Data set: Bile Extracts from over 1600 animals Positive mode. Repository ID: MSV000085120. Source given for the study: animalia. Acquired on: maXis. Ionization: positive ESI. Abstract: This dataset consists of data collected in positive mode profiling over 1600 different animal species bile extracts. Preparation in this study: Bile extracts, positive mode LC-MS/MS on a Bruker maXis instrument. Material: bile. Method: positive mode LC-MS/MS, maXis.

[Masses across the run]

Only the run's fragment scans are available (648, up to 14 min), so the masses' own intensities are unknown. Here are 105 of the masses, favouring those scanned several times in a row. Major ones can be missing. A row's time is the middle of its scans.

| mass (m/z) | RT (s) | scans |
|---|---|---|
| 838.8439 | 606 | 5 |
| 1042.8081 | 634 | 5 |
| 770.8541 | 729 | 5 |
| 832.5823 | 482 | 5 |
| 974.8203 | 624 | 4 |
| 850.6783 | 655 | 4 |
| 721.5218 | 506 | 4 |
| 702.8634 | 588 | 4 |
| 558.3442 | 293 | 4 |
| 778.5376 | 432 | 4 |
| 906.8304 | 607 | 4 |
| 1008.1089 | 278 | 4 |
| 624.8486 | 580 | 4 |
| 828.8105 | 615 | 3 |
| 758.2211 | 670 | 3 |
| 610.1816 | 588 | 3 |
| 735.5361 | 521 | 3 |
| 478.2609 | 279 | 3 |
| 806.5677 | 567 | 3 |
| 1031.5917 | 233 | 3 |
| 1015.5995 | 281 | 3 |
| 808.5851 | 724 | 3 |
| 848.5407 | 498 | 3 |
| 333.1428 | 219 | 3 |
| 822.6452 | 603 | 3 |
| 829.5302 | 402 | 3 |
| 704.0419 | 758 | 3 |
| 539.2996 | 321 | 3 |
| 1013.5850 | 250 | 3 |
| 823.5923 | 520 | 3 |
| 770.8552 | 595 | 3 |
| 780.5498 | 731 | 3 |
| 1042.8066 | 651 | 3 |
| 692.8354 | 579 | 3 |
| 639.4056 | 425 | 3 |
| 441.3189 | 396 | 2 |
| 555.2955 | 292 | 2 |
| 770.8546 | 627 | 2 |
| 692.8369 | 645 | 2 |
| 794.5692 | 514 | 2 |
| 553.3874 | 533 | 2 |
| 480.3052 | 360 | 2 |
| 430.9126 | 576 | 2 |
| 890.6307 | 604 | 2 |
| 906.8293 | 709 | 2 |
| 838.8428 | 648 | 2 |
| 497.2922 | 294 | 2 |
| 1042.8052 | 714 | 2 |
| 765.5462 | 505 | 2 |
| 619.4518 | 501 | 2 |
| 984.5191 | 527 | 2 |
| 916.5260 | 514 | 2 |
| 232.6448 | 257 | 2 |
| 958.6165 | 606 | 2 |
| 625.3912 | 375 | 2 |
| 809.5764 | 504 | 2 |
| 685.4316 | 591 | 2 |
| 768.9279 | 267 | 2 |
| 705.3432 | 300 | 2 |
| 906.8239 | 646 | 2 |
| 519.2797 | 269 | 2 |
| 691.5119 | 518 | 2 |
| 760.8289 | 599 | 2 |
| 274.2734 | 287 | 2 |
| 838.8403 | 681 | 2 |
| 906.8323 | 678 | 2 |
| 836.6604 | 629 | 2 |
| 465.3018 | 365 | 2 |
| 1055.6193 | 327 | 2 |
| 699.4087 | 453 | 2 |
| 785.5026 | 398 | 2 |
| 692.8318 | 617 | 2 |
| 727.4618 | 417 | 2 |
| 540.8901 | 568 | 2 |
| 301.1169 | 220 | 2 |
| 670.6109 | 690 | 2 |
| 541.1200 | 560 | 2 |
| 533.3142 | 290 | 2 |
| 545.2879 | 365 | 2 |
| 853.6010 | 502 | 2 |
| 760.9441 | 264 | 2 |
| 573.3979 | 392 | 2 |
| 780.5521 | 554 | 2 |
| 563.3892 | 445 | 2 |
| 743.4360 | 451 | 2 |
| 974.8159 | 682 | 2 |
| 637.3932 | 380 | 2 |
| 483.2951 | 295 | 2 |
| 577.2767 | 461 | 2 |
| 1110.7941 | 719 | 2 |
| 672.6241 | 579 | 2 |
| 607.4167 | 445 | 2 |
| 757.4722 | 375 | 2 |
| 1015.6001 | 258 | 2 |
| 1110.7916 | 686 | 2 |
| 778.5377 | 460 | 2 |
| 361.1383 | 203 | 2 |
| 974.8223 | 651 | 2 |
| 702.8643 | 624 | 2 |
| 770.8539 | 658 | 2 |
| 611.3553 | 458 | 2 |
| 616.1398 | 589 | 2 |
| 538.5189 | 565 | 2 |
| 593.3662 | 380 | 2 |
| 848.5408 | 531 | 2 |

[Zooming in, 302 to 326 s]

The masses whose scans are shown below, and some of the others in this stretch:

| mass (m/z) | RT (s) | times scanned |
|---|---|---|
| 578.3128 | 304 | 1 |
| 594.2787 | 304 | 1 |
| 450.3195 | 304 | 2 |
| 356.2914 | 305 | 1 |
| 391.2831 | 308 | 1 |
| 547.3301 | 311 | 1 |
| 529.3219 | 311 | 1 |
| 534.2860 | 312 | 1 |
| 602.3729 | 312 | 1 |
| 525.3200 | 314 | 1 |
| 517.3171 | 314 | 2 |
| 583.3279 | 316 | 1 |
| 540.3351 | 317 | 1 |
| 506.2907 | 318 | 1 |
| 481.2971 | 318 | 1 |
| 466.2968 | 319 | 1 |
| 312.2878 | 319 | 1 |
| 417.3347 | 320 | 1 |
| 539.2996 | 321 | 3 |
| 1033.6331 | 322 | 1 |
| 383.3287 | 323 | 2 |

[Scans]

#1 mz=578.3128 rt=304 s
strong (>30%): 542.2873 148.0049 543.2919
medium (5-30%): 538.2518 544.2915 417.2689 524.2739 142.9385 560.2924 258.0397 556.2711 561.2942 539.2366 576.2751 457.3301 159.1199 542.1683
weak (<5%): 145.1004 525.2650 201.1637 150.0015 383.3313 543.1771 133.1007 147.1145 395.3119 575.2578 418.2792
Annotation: C29H49NNaO7S+; most likely C29H49NO7S as [M+Na]+. No structure assigned. Likely class: Steroids and steroid derivatives.
Peaks:
  145.1004 C11H13+
  159.1199 C9H19S+
  201.1637 C15H21+

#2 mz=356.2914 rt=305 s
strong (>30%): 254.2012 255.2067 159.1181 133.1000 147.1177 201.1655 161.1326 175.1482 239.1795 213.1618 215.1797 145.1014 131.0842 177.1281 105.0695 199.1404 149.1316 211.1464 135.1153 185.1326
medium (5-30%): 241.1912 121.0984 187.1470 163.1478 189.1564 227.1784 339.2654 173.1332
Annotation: C24H38NO+; most likely C24H41NO3 as [M+H-2H2O]+. No structure assigned. Likely class: Steroids and steroid derivatives. A better scan would help confirm this.
Ranked candidates:
  CC(CCC(N)=O)C1CCC2C3C(O)CC4CC(O)CCC4(C)C3CCC12C as [M+H-2H2O]+: 0.13
  CC(CCC(N)=O)C1CCC2C3CC(O)C4CC(O)CCC4(C)C3CCC12C as [M+H-2H2O]+ (in silico): 0.09
  CC(CCC(N)=O)C1CCC2C3=CCC4CC(O)CCC4(C)C3CCC21C as [M+H-H2O]+: 0.08
  none of these: 0.70
Peaks:
  105.0695 C8H9+
  131.0842 C10H11+
  133.1000 C10H13+
  135.1153 C10H15+
  145.1014 C11H13+
  147.1177 C11H15+
  149.1316 C11H17+
  159.1181 C12H15+
  161.1326 C12H17+
  163.1478 C12H19+
  173.1332 C13H17+
  175.1482 C13H19+
  177.1281 C12H17O+
  185.1326 C14H17+
  187.1470 C14H19+
  211.1464 C16H19+
  213.1618 C16H21+
  215.1797 C16H23+
  227.1784 C17H23+
  239.1795 C18H23+
  339.2654 C24H35O+

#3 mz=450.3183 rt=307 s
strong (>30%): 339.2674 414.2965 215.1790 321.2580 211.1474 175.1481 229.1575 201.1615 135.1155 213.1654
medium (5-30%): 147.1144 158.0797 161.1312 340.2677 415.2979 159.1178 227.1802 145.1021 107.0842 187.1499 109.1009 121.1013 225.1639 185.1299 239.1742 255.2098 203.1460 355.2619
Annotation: [M+H]+ of C26H43NO5, probably Glycoursodeoxycholic acid, CC(CCC(=O)NCC(=O)O)C1CCC2C3C(O)CC4CC(O)CCC4(C)C3CCC12C. Likely class: Steroids and steroid derivatives. A better scan would help confirm this.
Ranked candidates for C26H43NO5 [M+H]+:
  Glycoursodeoxycholic acid, CC(CCC(=O)NCC(=O)O)C1CCC2C3C(O)CC4CC(O)CCC4(C)C3CCC12C: 0.78
  glycodeoxycholic acid, CC(CCC(=O)NCC(=O)O)C1CCC2C3CCC4CC(O)CCC4(C)C3CC(O)C12C: 0.03
  none of these: 0.19
Peaks:
  107.0842 C8H11+
  109.1009 C8H13+
  121.1013 C9H13+
  135.1155 C10H15+
  145.1021 C11H13+
  158.0797 C7H12NO3+ from *C(C)CCC(=O)NCC(=O)O
  159.1178 C12H15+
  161.1312 C12H17+
  175.1481 C13H19+
  201.1615 C15H21+
  211.1474 C16H19+
  213.1654 C16H21+
  215.1790 C16H23+
  225.1639 C17H21+
  227.1802 C17H23+
  229.1575 C16H21O+
  255.2098 C19H27+
  321.2580 C24H33+
  339.2674 C24H35O+
  355.2619 C24H35O2+
  414.2965 C26H40NO3+

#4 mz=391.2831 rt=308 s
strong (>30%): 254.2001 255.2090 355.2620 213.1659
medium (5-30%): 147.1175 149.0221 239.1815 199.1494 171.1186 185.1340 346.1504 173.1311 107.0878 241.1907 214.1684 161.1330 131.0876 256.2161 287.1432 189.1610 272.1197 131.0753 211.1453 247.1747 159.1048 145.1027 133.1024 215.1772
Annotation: [M+H-H2O]+ of C24H40O5; probably avicholic acid, CC(CCC(=O)O)C1C(O)CC2C3C(O)CC4CC(O)CCC4(C)C3CCC21C or a near isomer. Likely class: Steroids and steroid derivatives.
Peaks:
  133.1024 C10H13+
  147.1175 C11H15+
  149.0221 C8H5O3+
  161.1330 C12H17+
  173.1311 C13H17+
  199.1494 C15H19+
  215.1772 C16H23+
  255.2090 C19H27+
  355.2620 C24H35O2+

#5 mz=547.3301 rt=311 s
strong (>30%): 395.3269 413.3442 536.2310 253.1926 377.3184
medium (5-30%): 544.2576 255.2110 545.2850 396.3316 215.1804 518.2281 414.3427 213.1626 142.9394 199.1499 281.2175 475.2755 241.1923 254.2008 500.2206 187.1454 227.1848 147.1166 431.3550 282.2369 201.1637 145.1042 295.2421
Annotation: C28H51O8S+; most likely C28H50O8S as [M+H]+. No structure assigned. Some main peaks are unassigned, so the spectrum may be mixed.

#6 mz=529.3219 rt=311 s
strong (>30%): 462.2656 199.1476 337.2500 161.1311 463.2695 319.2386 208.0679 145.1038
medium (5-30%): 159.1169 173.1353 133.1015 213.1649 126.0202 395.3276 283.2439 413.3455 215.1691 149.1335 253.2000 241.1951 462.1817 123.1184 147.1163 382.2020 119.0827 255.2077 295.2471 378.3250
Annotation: C28H49O7S+; most likely C28H50O8S as [M+H-H2O]+. No structure assigned. Likely class: Steroids and steroid derivatives. A better scan would help confirm this.
Ranked candidates for C28H50O8S [M+H-H2O]+:
  CC(CCC(C)C(C)(O)COS(=O)(=O)O)C1CCC2C3C(O)CC4CC(O)CCC4(C)C3CC(O)C12C (in silico): 0.07
  CC(CCC(C)(O)C(C)(C)OS(=O)(=O)O)C1CCC2C3C(O)CC4CC(O)CCC4(C)C3CC(O)C12C (in silico): 0.04
  none of these: 0.89
Peaks:
  133.1015 C10H13+
  145.1038 C8H17S+
  147.1163 C11H15+
  149.1335 C11H17+
  159.1169 C12H15+
  161.1311 C12H17+
  173.1353 C10H21S+
  199.1476 C15H19+
  241.1951 C18H25+
  253.2000 C16H29S+
  295.2471 C19H35S+
  413.3455 C25H49O2S+

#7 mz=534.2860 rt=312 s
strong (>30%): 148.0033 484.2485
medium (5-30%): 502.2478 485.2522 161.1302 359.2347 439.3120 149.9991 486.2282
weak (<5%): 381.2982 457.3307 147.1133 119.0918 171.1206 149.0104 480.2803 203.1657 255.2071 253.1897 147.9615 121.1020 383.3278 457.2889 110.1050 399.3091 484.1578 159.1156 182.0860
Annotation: Best ion formula, uncertain: C27H45NNaO6S+. A better scan would help confirm this.
Peaks:
  171.1206 C10H19S+

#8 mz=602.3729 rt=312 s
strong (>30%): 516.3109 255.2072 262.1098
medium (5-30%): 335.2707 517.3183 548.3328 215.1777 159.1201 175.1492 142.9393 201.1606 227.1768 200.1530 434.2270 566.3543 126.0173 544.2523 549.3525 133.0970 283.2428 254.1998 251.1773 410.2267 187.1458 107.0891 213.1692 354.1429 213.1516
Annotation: Best ion formula, uncertain: C31H56NO8S+. Another ion of the same compound would help confirm this.
Peaks:
  126.0173 C5H4NO3+
  159.1201 C9H19S+
  175.1492 C13H19+
  215.1777 C16H23+
  227.1768 C17H23+
  251.1773 C19H23+
  262.1098 C11H20NO4S+
  516.3109 C30H46NO4S+
  517.3183 C27H49O7S+
  566.3543 C31H52NO6S+

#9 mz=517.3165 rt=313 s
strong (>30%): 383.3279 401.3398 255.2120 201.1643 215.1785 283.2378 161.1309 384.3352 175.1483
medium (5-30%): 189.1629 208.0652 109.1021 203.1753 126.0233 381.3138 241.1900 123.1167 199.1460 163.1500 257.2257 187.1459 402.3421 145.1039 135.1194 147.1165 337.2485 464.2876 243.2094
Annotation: The ion is C27H49O7S+. A better scan would help confirm this. Some main peaks are unassigned, so the spectrum may be mixed.

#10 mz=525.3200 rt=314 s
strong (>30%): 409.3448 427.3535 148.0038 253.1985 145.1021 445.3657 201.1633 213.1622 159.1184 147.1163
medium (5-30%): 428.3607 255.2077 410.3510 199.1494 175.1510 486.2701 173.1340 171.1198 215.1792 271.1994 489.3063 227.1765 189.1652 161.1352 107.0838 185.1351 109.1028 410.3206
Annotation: The ion is C29H49O6S+. Likely class: Steroids and steroid derivatives.
Peaks:
  107.0838 C8H11+
  145.1021 C11H13+
  147.1163 C11H15+
  159.1184 C9H19S+
  161.1352 C9H21S+
  171.1198 C10H19S+
  173.1340 C10H21S+
  175.1510 C10H23S+
  185.1351 C11H21S+
  201.1633 C15H21+
  213.1622 C16H21+
  215.1792 C16H23+
  253.1985 C16H29S+
  427.3535 C29H47O2+
  445.3657 C29H49O3+
  489.3063 C29H45O4S+

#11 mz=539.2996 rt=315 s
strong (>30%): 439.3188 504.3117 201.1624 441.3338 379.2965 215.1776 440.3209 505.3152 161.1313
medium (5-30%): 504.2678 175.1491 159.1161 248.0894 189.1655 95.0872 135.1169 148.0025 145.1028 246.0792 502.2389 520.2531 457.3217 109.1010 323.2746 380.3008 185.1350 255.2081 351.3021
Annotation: Best ion formula, uncertain: C27H48NaO7S+. A better scan would help confirm this.
Peaks:
  109.1010 C8H13+
  135.1169 C10H15+
  145.1028 C8H17S+
  159.1161 C12H15+
  175.1491 C13H19+
  185.1350 C11H21S+
  189.1655 C11H25S+
  441.3338 C27H46NaO3+

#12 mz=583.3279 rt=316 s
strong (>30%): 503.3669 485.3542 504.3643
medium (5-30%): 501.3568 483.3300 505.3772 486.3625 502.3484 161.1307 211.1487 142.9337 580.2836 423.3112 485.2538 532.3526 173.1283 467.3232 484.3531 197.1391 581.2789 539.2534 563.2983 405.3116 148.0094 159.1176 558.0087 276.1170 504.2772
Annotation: C29H52NaO8S+; most likely C29H52O8S as [M+Na]+. No structure assigned. Another ion of the same compound would help confirm this.
Peaks:
  159.1176 C12H15+
  501.3568 C29H50NaO5+
  503.3669 C29H52NaO5+

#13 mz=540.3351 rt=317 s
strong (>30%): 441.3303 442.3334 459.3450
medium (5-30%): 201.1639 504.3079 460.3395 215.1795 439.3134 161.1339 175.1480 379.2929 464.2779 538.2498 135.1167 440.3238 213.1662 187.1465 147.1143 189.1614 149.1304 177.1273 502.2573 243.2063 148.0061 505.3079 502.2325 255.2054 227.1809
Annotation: Best ion formula, uncertain: C29H50NO6S+. A better scan would help confirm this.
Ranked candidates for C29H51NO7S [M+H-H2O]+:
  CC(CCCC(C)C1CCC2C3C(O)CC4CC(O)CCC4(C)C3CC(O)C12C)C(=O)NCCS(=O)(=O)O: 0.24
  none of these: 0.76
Peaks:
  135.1167 C10H15+
  148.0061 C4H6NO3S+
  175.1480 C13H19+
  177.1273 C12H17O+
  187.1465 C14H19+
  201.1639 C15H21+
  213.1662 C13H25S+
  215.1795 C16H23+
  459.3450 C29H47O4+
  460.3395 C28H46NO4+
  464.2779 C26H42NO4S+

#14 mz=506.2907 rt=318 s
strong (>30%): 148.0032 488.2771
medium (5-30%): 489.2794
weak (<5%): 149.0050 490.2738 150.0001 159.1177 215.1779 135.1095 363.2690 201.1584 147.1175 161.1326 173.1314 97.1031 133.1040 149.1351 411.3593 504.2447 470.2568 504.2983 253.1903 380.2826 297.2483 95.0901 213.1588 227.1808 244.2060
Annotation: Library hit: Taurolithocholic acid; C26H45NO5S; [M+Na]+; CC(CCC(=O)NCCS(=O)(=O)O)C1CCC2C3CCC4CC(O)CCC4(C)C3CCC12C. Ambiguous: CC(CCC(=O)NCCS(=O)(=O)O)C1CCC2C3CCC4CCCCC4(C)C3CC(O)C12C fits too. Class: Lipids and lipid-like molecules / Steroids and steroid derivatives.
Peaks:
  488.2771 C26H43NNaO4S+

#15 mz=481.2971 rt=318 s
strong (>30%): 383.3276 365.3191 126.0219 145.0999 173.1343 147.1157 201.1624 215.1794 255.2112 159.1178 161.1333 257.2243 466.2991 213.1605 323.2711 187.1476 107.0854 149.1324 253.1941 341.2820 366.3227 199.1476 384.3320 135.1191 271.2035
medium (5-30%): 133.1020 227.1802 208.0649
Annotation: C27H45O5S+; most likely C27H48O7S as [M+H-2H2O]+. No structure assigned.
Peaks:
  107.0854 C8H11+
  133.1020 C10H13+
  145.0999 C11H13+
  147.1157 C11H15+
  149.1324 C11H17+
  159.1178 C12H15+
  161.1333 C12H17+
  173.1343 C10H21S+
  187.1476 C14H19+
  199.1476 C15H19+
  201.1624 C15H21+
  215.1794 C16H23+
  253.1941 C19H25+
  255.2112 C19H27+
  257.2243 C19H29+
  271.2035 C19H27O+
  323.2711 C24H35+
  341.2820 C24H37O+
  383.3276 C27H43O+

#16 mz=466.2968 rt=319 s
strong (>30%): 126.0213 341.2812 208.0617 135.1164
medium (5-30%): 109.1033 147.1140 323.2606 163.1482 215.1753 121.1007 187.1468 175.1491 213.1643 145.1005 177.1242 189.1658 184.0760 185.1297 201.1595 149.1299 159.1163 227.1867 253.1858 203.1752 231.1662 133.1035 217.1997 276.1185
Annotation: The ion is C26H44NO4S+.
Peaks:
  121.1007 C9H13+
  126.0213 C2H8NO3S+
  133.1035 C7H17S+
  135.1164 C10H15+
  145.1005 C11H13+
  159.1163 C12H15+
  163.1482 C12H19+
  175.1491 C13H19+
  184.0760 C12H10NO+
  187.1468 C14H19+
  189.1658 C11H25S+
  213.1643 C16H21+
  217.1997 C13H29S+
  341.2812 C24H37O+

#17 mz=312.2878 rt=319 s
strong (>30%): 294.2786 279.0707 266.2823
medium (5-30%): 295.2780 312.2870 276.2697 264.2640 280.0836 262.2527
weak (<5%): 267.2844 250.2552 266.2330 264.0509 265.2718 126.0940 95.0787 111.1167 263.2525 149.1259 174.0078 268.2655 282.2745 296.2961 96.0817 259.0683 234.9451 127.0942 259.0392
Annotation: The ion is C19H38NO2+. A better scan would help confirm this.
Peaks:
  262.2527 C18H32N+
  266.2823 C18H36N+
  276.2697 C19H34N+
  294.2786 C19H36NO+
  312.2870 C19H38NO2+ (precursor)

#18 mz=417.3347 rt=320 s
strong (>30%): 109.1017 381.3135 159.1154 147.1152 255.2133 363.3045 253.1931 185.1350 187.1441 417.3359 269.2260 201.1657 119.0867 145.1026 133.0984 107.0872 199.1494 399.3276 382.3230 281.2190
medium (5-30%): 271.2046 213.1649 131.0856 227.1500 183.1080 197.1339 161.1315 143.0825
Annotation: The ion is C27H45O3+.
Peaks:
  109.1017 C8H13+
  119.0867 C9H11+
  131.0856 C10H11+
  147.1152 C11H15+
  159.1154 C12H15+
  161.1315 C12H17+
  197.1339 C15H17+
  199.1494 C15H19+
  213.1649 C16H21+
  269.2260 C20H29+
  271.2046 C19H27O+
  363.3045 C27H39+
  381.3135 C27H41O+
  399.3276 C27H43O2+
  417.3359 C27H45O3+ (precursor)

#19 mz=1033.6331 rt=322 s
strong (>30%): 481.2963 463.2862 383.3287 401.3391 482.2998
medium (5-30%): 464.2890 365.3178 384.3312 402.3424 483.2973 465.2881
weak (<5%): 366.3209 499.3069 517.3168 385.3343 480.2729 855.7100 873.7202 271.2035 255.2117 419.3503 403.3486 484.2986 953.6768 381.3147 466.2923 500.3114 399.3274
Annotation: Appears at about the same time as scan 15, and together they fit one molecule, C27H48O7S, as [M+H-2H2O]+ there and [2M+H]+ here. So this ion is probably C54H97O14S2+.
Peaks:
  365.3178 C27H41+
  383.3287 C27H43O+
  401.3391 C27H45O2+

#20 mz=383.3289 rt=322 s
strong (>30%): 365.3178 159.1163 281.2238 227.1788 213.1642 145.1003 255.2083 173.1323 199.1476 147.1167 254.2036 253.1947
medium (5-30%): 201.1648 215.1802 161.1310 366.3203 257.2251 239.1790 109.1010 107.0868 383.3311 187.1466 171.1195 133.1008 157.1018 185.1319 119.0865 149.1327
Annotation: The ion is C27H43O+. Likely class: Steroids and steroid derivatives. Possibly formed in the source.
Peaks:
  107.0868 C8H11+
  109.1010 C8H13+
  119.0865 C9H11+
  133.1008 C10H13+
  145.1003 C11H13+
  147.1167 C11H15+
  149.1327 C11H17+
  157.1018 C12H13+
  159.1163 C12H15+
  161.1310 C12H17+
  173.1323 C13H17+
  185.1319 C14H17+
  187.1466 C14H19+
  199.1476 C15H19+
  201.1648 C15H21+
  213.1642 C16H21+
  215.1802 C16H23+
  227.1788 C17H23+
  239.1790 C18H23+
  253.1947 C19H25+
  255.2083 C19H27+
  257.2251 C19H29+
  281.2238 C21H29+
  365.3178 C27H41+
  383.3311 C27H43O+ (precursor)

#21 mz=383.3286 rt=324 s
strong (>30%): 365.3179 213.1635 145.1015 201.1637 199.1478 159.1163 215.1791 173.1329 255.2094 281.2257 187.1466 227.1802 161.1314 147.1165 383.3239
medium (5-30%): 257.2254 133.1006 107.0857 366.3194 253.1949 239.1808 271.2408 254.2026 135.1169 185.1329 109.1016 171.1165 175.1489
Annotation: The ion is C27H43O+. Likely class: Steroids and steroid derivatives.
Peaks:
  107.0857 C8H11+
  109.1016 C8H13+
  133.1006 C10H13+
  135.1169 C10H15+
  145.1015 C11H13+
  147.1165 C11H15+
  159.1163 C12H15+
  161.1314 C12H17+
  171.1165 C13H15+
  173.1329 C13H17+
  175.1489 C13H19+
  185.1329 C14H17+
  187.1466 C14H19+
  199.1478 C15H19+
  201.1637 C15H21+
  213.1635 C16H21+
  215.1791 C16H23+
  227.1802 C17H23+
  239.1808 C18H23+
  253.1949 C19H25+
  255.2094 C19H27+
  257.2254 C19H29+
  271.2408 C20H31+
  281.2257 C21H29+
  365.3179 C27H41+

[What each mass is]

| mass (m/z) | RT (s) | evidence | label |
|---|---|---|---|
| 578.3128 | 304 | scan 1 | probably C29H49NO7S [M+Na]+ |
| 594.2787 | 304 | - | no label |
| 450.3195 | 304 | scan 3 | likely Glycoursodeoxycholic acid, C26H43NO5 [M+H]+ |
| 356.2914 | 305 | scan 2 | probably C24H41NO3 [M+H-2H2O]+ |
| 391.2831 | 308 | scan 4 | likely avicholic acid or an isomer, C24H40O5 [M+H-H2O]+ |
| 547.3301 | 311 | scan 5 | probably C28H50O8S [M+H]+ (the spectrum may be mixed) |
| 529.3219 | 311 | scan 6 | probably C28H50O8S [M+H-H2O]+ |
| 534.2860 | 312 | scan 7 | tentatively C27H45NNaO6S+ |
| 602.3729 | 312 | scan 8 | tentatively C31H56NO8S+ |
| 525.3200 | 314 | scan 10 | C29H49O6S+ |
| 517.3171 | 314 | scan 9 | probably C27H49O7S+ (the spectrum may be mixed) |
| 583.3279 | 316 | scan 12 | probably C29H52O8S [M+Na]+ |
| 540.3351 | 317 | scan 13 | tentatively C29H50NO6S+ |
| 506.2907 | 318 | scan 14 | putatively Taurolithocholic acid or an isomer, C26H45NO5S [M+Na]+ |
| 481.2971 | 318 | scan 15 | probably C27H48O7S [M+H-2H2O]+ |
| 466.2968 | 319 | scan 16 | C26H44NO4S+ |
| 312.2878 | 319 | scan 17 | probably C19H38NO2+ |
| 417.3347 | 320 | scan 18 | C27H45O3+ |
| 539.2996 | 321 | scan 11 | tentatively C27H48NaO7S+ |
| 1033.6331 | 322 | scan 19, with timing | probably [2M+H]+ of the molecule that gives 481.2971 (C27H48O7S) |
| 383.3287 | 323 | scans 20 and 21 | C27H43O+ |

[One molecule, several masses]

- At 318 s, 2 masses probably come from one molecule, C27H48O7S: 481.2971 [M+H-2H2O]+ and 1033.6331 [2M+H]+.